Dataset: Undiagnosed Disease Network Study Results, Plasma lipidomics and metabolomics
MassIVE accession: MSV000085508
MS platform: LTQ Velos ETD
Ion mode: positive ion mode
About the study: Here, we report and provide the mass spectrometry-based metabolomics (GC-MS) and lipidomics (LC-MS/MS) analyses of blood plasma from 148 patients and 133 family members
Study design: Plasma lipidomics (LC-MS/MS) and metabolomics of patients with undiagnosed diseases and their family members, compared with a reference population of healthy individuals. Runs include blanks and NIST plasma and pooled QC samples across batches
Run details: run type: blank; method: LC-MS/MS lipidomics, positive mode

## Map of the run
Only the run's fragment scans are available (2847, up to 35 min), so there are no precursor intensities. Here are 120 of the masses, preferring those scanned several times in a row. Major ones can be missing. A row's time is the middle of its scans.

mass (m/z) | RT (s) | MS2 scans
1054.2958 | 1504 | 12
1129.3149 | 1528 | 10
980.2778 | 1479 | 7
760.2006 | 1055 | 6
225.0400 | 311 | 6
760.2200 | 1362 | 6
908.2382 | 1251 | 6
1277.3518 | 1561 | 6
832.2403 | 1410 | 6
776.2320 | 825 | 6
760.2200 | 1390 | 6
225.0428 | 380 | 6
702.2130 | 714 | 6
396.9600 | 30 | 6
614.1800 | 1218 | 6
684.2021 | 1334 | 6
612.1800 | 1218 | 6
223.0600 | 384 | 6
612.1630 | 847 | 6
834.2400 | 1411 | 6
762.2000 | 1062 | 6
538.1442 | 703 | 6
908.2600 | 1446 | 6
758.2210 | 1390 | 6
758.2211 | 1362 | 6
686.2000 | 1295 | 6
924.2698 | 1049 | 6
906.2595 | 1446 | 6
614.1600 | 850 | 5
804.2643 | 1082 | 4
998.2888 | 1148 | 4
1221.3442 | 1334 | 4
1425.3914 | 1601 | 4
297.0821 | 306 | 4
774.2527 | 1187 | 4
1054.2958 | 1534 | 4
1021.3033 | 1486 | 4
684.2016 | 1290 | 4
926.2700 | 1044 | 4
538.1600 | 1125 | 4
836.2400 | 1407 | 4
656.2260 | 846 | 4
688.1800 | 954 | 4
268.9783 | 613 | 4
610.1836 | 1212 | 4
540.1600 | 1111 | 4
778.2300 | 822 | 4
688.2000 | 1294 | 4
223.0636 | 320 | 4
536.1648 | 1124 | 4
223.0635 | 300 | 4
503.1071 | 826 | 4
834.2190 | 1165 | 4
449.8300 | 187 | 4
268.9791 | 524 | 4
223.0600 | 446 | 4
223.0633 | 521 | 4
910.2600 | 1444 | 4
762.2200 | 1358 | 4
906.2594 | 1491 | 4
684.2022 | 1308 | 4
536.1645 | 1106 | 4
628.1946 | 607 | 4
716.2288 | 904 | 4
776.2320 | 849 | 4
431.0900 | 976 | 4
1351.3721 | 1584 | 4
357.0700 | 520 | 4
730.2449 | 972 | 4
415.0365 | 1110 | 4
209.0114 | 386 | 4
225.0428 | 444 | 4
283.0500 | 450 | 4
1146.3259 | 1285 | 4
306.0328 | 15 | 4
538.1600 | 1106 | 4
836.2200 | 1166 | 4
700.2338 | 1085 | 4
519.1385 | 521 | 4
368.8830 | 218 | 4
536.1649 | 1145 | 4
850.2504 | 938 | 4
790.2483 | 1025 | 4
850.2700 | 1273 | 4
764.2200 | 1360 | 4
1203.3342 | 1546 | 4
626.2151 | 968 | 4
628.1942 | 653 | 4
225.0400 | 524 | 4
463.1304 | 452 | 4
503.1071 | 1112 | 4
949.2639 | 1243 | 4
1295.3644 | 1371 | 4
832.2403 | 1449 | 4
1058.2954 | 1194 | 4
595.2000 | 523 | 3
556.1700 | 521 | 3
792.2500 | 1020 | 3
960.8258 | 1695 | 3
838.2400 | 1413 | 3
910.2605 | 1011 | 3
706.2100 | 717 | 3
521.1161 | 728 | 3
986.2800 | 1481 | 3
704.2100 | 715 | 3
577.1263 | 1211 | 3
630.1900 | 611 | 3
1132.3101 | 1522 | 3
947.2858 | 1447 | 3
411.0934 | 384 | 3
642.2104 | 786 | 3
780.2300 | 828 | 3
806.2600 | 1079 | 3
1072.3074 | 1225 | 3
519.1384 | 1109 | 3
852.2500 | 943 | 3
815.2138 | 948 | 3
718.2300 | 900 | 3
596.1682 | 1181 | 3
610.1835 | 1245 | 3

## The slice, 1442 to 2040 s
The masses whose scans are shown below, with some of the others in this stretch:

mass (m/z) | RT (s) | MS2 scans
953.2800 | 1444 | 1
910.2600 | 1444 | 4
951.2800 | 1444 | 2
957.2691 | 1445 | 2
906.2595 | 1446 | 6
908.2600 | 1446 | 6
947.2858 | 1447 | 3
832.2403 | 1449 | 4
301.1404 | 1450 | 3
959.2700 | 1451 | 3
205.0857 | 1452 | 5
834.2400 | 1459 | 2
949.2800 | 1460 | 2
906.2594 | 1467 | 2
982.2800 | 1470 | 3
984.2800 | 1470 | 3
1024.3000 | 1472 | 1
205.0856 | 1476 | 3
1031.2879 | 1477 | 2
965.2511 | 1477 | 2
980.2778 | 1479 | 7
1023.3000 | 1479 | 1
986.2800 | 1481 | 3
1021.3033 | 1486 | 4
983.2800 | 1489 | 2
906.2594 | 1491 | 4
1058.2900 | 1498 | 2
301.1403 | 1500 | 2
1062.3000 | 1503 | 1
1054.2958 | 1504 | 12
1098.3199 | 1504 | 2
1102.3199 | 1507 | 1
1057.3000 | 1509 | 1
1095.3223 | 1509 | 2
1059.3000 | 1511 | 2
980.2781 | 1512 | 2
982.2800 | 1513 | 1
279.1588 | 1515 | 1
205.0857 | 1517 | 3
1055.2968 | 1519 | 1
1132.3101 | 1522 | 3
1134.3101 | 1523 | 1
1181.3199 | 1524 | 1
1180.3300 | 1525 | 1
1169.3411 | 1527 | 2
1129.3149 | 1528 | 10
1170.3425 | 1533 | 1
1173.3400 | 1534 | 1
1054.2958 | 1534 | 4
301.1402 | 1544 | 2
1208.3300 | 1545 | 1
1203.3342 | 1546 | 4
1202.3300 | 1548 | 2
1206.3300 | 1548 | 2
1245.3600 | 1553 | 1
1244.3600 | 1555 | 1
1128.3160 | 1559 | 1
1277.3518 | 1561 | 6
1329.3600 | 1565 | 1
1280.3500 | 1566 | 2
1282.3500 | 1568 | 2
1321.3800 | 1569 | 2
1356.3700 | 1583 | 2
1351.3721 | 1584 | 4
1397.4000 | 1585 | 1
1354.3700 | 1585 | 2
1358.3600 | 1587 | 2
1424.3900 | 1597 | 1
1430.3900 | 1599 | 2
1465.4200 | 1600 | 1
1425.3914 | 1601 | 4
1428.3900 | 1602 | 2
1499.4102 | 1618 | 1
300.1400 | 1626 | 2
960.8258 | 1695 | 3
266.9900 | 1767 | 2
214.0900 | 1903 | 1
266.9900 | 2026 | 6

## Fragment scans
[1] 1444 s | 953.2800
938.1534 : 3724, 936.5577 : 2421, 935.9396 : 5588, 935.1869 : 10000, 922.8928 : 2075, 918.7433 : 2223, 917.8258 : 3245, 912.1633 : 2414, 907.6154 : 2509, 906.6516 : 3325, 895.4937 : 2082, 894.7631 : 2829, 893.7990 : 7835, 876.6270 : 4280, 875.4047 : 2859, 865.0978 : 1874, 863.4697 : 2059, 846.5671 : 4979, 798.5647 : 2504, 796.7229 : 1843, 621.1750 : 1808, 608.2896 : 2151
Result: Likely siloxane background ion. This scan alone may not settle the call. (p = 0.92)

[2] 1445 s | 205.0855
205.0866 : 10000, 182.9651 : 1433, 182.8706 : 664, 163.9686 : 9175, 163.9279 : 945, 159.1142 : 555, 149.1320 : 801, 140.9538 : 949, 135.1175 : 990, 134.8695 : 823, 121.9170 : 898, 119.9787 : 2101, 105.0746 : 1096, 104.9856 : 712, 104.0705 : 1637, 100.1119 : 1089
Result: By mass alone: 100.1119 C6H14N+. No formula scored well. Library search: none.

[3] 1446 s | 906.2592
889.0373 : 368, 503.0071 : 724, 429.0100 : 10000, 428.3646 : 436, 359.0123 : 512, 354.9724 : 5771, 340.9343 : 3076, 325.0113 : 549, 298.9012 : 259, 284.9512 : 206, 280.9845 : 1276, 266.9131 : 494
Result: Likely siloxane background ion. This scan alone may not settle the call. (p = 0.93)

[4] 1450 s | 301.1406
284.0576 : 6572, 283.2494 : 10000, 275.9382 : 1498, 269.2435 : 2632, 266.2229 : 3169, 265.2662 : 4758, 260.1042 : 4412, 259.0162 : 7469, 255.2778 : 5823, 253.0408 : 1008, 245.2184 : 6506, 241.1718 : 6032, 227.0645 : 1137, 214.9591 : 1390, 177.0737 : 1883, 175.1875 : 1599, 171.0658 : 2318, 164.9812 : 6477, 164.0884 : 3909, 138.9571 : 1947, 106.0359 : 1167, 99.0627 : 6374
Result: Composition C16H22NaO4+; not identified further. Another ion of the same compound would help confirm this. Some main peaks are unassigned, so the spectrum may be mixed.

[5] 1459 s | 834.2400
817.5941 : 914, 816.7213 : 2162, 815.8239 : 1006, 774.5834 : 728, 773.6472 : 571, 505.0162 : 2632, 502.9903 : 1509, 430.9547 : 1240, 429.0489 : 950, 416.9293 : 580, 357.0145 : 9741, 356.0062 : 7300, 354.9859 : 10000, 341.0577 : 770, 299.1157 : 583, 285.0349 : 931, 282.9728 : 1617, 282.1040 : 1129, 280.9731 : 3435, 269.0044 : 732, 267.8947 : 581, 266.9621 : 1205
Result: Likely siloxane background ion. This scan alone may not settle the call. (p = 0.93)

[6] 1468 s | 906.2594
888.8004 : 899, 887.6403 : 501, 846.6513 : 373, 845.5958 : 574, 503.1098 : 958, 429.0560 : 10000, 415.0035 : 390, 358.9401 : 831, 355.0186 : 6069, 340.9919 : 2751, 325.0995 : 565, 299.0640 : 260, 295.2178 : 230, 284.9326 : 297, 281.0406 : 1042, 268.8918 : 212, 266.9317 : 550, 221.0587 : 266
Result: Likely siloxane background ion. This scan alone may not settle the call. (p = 0.93)

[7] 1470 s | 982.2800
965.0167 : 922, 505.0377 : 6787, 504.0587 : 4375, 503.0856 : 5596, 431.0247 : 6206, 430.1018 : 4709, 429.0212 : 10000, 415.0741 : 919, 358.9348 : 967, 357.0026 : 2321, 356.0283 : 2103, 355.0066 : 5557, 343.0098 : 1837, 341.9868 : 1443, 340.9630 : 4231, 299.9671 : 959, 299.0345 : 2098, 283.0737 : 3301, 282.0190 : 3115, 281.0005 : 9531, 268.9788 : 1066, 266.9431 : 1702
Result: Best ion formula, uncertain: C43H52NO25+. (p = 0.57).
Assigned peaks: 283.0737 C20H11O2+ | 430.1018 C10H24NO17+ | 431.0247 C19H11O12+

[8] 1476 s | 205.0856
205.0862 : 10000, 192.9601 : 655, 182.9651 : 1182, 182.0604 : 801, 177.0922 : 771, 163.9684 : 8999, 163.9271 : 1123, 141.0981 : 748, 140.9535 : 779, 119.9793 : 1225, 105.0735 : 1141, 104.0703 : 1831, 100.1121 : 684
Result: Best ion formula, uncertain: C12H13O3+. This scan alone may not settle the call.

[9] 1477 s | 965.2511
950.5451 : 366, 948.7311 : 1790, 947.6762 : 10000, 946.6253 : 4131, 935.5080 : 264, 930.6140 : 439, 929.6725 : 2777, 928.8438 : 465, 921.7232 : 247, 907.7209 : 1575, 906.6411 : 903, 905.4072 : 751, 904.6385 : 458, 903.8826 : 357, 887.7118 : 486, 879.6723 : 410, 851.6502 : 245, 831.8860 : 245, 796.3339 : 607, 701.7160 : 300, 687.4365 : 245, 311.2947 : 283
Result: Best ion formula, uncertain: C43H49O25+. Another ion of the same compound would help confirm this.

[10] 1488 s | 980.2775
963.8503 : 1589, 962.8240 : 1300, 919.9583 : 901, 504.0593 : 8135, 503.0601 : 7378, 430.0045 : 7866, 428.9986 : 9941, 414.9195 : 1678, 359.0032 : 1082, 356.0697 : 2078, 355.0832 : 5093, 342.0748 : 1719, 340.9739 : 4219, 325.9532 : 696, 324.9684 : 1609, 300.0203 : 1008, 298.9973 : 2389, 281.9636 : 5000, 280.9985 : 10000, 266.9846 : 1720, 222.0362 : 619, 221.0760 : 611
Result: Likely siloxane background ion. This scan alone may not settle the call. (p = 0.93)

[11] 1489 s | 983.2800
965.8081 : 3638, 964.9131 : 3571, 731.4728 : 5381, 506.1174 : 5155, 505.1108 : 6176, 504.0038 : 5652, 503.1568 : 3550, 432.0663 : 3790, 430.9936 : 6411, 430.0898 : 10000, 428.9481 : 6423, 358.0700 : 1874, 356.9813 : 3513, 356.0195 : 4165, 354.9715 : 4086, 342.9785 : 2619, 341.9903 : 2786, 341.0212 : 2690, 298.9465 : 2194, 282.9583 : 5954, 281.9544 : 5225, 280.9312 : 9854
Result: Best ion formula, uncertain: C43H52NO25+. The selected precursor is its M+1 isotope peak. (p = 0.71)

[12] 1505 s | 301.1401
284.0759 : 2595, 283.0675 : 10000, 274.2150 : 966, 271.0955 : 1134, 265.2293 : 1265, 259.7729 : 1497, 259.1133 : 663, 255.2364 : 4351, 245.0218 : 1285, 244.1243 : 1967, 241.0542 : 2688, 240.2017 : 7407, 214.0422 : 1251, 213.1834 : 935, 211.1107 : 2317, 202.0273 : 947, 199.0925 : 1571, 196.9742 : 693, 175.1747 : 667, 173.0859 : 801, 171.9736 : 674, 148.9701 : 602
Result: Composition C16H22NaO4+; not identified further. Another ion of the same compound would help confirm this. Some main peaks are unassigned, so the spectrum may be mixed.

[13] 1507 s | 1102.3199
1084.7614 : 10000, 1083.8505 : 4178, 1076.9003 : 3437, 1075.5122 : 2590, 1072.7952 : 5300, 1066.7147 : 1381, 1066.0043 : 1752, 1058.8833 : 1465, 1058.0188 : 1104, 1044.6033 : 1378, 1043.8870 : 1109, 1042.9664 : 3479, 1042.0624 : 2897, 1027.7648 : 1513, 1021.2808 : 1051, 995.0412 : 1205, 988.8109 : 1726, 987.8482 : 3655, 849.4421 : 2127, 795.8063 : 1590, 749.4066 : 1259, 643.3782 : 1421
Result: Likely siloxane background ion. This scan alone may not settle the call. (p = 0.93)

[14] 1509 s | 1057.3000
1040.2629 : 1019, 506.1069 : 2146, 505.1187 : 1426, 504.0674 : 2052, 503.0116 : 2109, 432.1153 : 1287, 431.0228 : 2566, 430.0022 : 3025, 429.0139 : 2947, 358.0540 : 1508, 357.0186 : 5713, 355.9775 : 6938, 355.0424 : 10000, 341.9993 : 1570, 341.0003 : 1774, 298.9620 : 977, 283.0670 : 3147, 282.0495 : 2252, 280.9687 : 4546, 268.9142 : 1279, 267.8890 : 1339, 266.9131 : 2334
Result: Likely siloxane background ion. This scan alone may not settle the call. (p = 0.93)

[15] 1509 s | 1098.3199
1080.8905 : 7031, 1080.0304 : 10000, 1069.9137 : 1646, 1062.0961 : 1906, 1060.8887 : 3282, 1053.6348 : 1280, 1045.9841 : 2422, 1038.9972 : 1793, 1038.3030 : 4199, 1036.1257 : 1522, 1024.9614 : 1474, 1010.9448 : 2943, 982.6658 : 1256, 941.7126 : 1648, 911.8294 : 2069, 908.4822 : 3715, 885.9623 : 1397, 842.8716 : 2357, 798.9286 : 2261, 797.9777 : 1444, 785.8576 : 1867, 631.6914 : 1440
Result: Losses from the precursor: C2H4O2 to 1038.3030. No formula scored well. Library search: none.

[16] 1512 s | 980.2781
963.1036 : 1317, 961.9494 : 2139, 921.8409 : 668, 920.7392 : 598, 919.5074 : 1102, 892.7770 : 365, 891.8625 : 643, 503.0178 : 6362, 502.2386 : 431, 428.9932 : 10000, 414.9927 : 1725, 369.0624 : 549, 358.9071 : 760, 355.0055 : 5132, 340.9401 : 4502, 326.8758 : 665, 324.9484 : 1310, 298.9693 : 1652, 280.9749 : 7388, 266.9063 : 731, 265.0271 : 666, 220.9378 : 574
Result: Likely siloxane background ion. This scan alone may not settle the call. (p = 0.93)

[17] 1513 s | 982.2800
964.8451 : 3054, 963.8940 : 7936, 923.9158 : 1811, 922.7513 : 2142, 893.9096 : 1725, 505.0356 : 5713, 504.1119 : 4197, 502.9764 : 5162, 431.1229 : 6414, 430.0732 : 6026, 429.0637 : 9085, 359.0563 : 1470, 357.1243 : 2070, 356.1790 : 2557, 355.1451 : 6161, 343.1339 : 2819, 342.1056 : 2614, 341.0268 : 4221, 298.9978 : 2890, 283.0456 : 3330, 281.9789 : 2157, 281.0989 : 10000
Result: Best ion formula, uncertain: C43H52NO25+. (p = 0.57).
Assigned peaks: 283.0456 C12H11O8+ | 341.0268 C17H9O8+ | 342.1056 C11H20NO11+ | 343.1339 C23H19O3+ | 356.1790 C25H24O2+• | 359.0563 C21H11O6+ | 431.1229 C21H21NO9+• | 504.1119 C23H22NO12+

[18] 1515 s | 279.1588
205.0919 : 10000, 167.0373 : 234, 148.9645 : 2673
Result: Composition C16H23O4+; not identified further. This scan alone may not settle the call. Some main peaks are unassigned, so the spectrum may be mixed.

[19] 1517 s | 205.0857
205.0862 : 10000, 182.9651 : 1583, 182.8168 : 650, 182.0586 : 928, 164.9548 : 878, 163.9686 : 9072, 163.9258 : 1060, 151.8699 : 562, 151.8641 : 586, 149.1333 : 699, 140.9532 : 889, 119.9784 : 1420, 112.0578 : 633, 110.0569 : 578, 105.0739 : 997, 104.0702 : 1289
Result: Best ion formula, uncertain: C12H13O3+. This scan alone may not settle the call.

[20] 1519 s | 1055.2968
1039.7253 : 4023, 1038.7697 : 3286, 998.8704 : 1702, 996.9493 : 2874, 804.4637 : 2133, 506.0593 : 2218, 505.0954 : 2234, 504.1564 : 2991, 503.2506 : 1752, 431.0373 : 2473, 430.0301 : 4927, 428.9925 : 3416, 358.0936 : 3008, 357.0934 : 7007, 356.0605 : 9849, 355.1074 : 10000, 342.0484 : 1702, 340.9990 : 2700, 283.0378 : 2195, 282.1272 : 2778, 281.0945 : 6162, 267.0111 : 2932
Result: Likely siloxane background ion. This scan alone may not settle the call. (p = 0.93)

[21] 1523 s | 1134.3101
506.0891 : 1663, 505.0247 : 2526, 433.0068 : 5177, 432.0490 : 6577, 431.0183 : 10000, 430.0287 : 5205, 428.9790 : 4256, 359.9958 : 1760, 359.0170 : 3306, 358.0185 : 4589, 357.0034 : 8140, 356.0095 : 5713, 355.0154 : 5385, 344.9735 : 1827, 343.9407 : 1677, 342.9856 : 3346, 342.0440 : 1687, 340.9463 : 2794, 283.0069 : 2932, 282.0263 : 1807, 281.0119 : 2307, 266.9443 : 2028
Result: Likely siloxane background ion. This scan alone may not settle the call. (p = 0.93)

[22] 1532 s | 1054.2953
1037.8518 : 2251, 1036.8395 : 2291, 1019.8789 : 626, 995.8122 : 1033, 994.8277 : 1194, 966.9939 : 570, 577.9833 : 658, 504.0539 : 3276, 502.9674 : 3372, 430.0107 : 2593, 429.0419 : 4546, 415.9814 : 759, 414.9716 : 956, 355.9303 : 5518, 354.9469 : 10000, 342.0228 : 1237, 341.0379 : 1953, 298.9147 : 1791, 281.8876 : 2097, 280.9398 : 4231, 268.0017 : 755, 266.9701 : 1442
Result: Likely siloxane background ion. This scan alone may not settle the call. (p = 0.93)

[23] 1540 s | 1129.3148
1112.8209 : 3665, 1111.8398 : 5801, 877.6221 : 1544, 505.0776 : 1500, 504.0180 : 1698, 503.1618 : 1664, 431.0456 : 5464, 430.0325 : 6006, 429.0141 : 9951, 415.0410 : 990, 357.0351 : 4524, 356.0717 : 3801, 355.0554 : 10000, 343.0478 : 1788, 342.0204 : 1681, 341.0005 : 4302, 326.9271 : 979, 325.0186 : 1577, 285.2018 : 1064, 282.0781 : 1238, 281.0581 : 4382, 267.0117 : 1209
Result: Likely siloxane background ion. This scan alone may not settle the call. (p = 0.93)

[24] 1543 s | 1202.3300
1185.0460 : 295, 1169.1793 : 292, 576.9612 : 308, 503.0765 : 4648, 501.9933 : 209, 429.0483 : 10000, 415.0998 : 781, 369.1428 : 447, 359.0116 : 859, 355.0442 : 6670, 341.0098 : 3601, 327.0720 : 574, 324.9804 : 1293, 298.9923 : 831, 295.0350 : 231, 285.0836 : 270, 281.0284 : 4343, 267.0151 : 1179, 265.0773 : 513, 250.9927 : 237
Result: Likely siloxane background ion. This scan alone may not settle the call. (p = 0.93)

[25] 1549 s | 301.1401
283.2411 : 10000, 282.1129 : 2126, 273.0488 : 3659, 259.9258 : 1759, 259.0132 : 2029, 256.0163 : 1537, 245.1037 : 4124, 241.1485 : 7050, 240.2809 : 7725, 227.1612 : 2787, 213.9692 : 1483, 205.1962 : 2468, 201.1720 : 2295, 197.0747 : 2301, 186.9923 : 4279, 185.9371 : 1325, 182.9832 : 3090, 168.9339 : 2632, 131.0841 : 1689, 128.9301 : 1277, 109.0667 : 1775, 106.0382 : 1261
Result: Best ion formula, uncertain: C16H22NaO4+. This scan alone may not settle the call. Some main peaks are unassigned, so the spectrum may be mixed.

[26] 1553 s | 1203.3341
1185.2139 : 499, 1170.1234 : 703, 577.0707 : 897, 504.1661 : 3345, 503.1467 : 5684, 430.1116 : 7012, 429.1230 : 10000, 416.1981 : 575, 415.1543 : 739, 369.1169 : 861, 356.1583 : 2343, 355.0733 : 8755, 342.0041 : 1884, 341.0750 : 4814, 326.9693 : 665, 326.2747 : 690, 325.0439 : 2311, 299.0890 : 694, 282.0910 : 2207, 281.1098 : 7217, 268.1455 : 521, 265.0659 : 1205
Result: Likely siloxane background ion. This scan alone may not settle the call. (p = 0.93)

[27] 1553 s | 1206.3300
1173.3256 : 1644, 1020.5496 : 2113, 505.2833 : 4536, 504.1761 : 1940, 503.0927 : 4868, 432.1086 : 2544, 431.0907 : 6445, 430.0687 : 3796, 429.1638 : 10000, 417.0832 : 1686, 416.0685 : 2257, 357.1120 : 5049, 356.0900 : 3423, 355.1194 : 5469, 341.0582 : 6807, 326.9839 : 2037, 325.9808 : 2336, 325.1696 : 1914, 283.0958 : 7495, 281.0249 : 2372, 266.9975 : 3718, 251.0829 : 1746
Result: Likely siloxane background ion. This scan alone may not settle the call. (p = 0.93)

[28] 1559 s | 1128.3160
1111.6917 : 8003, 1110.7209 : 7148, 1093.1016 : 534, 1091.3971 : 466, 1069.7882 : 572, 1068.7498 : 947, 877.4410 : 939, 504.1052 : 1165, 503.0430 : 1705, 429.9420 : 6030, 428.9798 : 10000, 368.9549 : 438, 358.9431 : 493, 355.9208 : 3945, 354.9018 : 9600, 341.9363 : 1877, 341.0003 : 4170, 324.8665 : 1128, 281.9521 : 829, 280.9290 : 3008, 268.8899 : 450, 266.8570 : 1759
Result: Likely siloxane background ion. This scan alone may not settle the call. (p = 0.93)

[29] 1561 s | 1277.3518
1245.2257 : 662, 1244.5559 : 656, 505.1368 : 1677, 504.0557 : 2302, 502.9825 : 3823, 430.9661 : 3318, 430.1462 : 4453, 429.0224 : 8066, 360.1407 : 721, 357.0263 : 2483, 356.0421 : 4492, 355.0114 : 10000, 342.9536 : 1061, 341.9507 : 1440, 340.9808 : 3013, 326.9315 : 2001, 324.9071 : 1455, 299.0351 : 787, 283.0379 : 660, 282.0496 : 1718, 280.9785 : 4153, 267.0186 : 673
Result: Likely siloxane background ion. This scan alone may not settle the call. (p = 0.93)

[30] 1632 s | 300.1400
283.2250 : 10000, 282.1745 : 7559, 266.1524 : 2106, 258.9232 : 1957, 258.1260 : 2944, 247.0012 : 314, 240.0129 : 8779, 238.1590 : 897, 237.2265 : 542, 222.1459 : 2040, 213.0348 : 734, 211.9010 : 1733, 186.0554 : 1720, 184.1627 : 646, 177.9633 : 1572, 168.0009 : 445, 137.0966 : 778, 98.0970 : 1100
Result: Losses from the precursor: H2S to 266.1524. By mass alone: 137.0966 C9H13O+, 98.0970 C6H12N+. No formula scored well. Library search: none.

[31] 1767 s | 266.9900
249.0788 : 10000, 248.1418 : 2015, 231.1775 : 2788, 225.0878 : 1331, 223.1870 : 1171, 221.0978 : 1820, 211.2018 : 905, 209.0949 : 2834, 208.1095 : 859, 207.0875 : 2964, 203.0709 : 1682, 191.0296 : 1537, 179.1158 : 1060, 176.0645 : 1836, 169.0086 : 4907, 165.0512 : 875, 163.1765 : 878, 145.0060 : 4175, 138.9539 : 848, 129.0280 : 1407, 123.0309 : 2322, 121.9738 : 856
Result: Likely inorganic or metal-containing ion. This scan alone may not settle the call. (p = 0.78)

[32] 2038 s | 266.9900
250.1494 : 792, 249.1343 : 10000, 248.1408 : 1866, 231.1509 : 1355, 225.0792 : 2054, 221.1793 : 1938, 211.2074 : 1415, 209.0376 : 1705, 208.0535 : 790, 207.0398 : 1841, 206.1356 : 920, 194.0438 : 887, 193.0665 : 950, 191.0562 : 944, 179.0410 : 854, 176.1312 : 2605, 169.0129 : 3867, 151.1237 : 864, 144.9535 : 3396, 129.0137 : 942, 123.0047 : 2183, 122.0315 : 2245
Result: Likely inorganic or metal-containing ion. This scan alone may not settle the call. (p = 0.78)

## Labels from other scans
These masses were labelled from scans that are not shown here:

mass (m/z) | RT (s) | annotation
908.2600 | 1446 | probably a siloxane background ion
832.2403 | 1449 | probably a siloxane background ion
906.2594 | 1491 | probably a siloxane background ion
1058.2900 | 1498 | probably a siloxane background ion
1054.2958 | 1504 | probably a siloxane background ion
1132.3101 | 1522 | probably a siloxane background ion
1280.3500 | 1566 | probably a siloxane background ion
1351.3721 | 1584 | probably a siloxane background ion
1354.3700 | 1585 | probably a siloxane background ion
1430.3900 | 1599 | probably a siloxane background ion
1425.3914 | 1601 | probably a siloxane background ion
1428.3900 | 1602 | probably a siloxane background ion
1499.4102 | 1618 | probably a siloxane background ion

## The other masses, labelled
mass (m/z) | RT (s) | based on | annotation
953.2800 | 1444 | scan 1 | probably a siloxane background ion
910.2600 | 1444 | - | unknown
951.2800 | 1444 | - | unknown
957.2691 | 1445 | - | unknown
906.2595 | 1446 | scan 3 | probably a siloxane background ion
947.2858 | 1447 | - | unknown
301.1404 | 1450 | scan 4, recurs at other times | probably C16H22NaO4+ (the spectrum may be mixed) (perhaps background, or a peak's tail)
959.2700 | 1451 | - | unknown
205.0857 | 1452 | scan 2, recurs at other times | unknown (perhaps background, or a peak's tail)
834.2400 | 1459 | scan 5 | probably a siloxane background ion
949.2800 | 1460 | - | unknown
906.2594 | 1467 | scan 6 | probably a siloxane background ion
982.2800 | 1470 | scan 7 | tentatively C43H52NO25+
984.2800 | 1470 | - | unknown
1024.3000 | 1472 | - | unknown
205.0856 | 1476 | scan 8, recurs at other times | tentatively C12H13O3+ (perhaps background, or a peak's tail)
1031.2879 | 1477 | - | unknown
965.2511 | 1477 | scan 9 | tentatively C43H49O25+
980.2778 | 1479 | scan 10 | probably a siloxane background ion
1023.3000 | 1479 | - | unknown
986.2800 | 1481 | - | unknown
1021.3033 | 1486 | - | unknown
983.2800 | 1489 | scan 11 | perhaps an isotope peak of C43H52NO25+
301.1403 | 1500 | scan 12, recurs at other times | probably C16H22NaO4+ (the spectrum may be mixed) (perhaps background, or a peak's tail)
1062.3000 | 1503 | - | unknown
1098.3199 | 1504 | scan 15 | unknown
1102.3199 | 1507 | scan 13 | probably a siloxane background ion
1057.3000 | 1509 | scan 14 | probably a siloxane background ion
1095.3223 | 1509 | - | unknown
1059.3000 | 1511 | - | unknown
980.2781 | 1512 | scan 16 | probably a siloxane background ion
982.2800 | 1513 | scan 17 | tentatively C43H52NO25+
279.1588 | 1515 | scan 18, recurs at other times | probably C16H23O4+ (the spectrum may be mixed) (perhaps background, or a peak's tail)
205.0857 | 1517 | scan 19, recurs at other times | tentatively C12H13O3+ (perhaps background, or a peak's tail)
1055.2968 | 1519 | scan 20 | probably a siloxane background ion
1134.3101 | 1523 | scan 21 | probably a siloxane background ion
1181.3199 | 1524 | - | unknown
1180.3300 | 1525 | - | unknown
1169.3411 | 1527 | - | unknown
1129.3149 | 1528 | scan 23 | probably a siloxane background ion
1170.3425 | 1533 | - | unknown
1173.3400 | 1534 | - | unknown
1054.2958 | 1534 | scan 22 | probably a siloxane background ion
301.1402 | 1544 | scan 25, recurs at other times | tentatively C16H22NaO4+ (the spectrum may be mixed) (perhaps background, or a peak's tail)
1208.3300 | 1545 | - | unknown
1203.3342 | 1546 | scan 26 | probably a siloxane background ion
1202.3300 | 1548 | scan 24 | probably a siloxane background ion
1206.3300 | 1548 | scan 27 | probably a siloxane background ion
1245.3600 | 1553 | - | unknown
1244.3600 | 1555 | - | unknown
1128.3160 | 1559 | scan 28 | probably a siloxane background ion
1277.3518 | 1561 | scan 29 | probably a siloxane background ion
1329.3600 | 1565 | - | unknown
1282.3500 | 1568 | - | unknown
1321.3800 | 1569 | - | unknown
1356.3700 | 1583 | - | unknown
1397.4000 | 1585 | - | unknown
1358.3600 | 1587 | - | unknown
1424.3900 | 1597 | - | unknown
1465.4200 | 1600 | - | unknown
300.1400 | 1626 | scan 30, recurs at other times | unknown (perhaps background, or a peak's tail)
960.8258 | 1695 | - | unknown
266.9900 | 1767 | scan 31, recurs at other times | probably an inorganic or metal-containing ion (perhaps background, or a peak's tail)
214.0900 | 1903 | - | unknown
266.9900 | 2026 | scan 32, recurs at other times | probably an inorganic or metal-containing ion (perhaps background, or a peak's tail)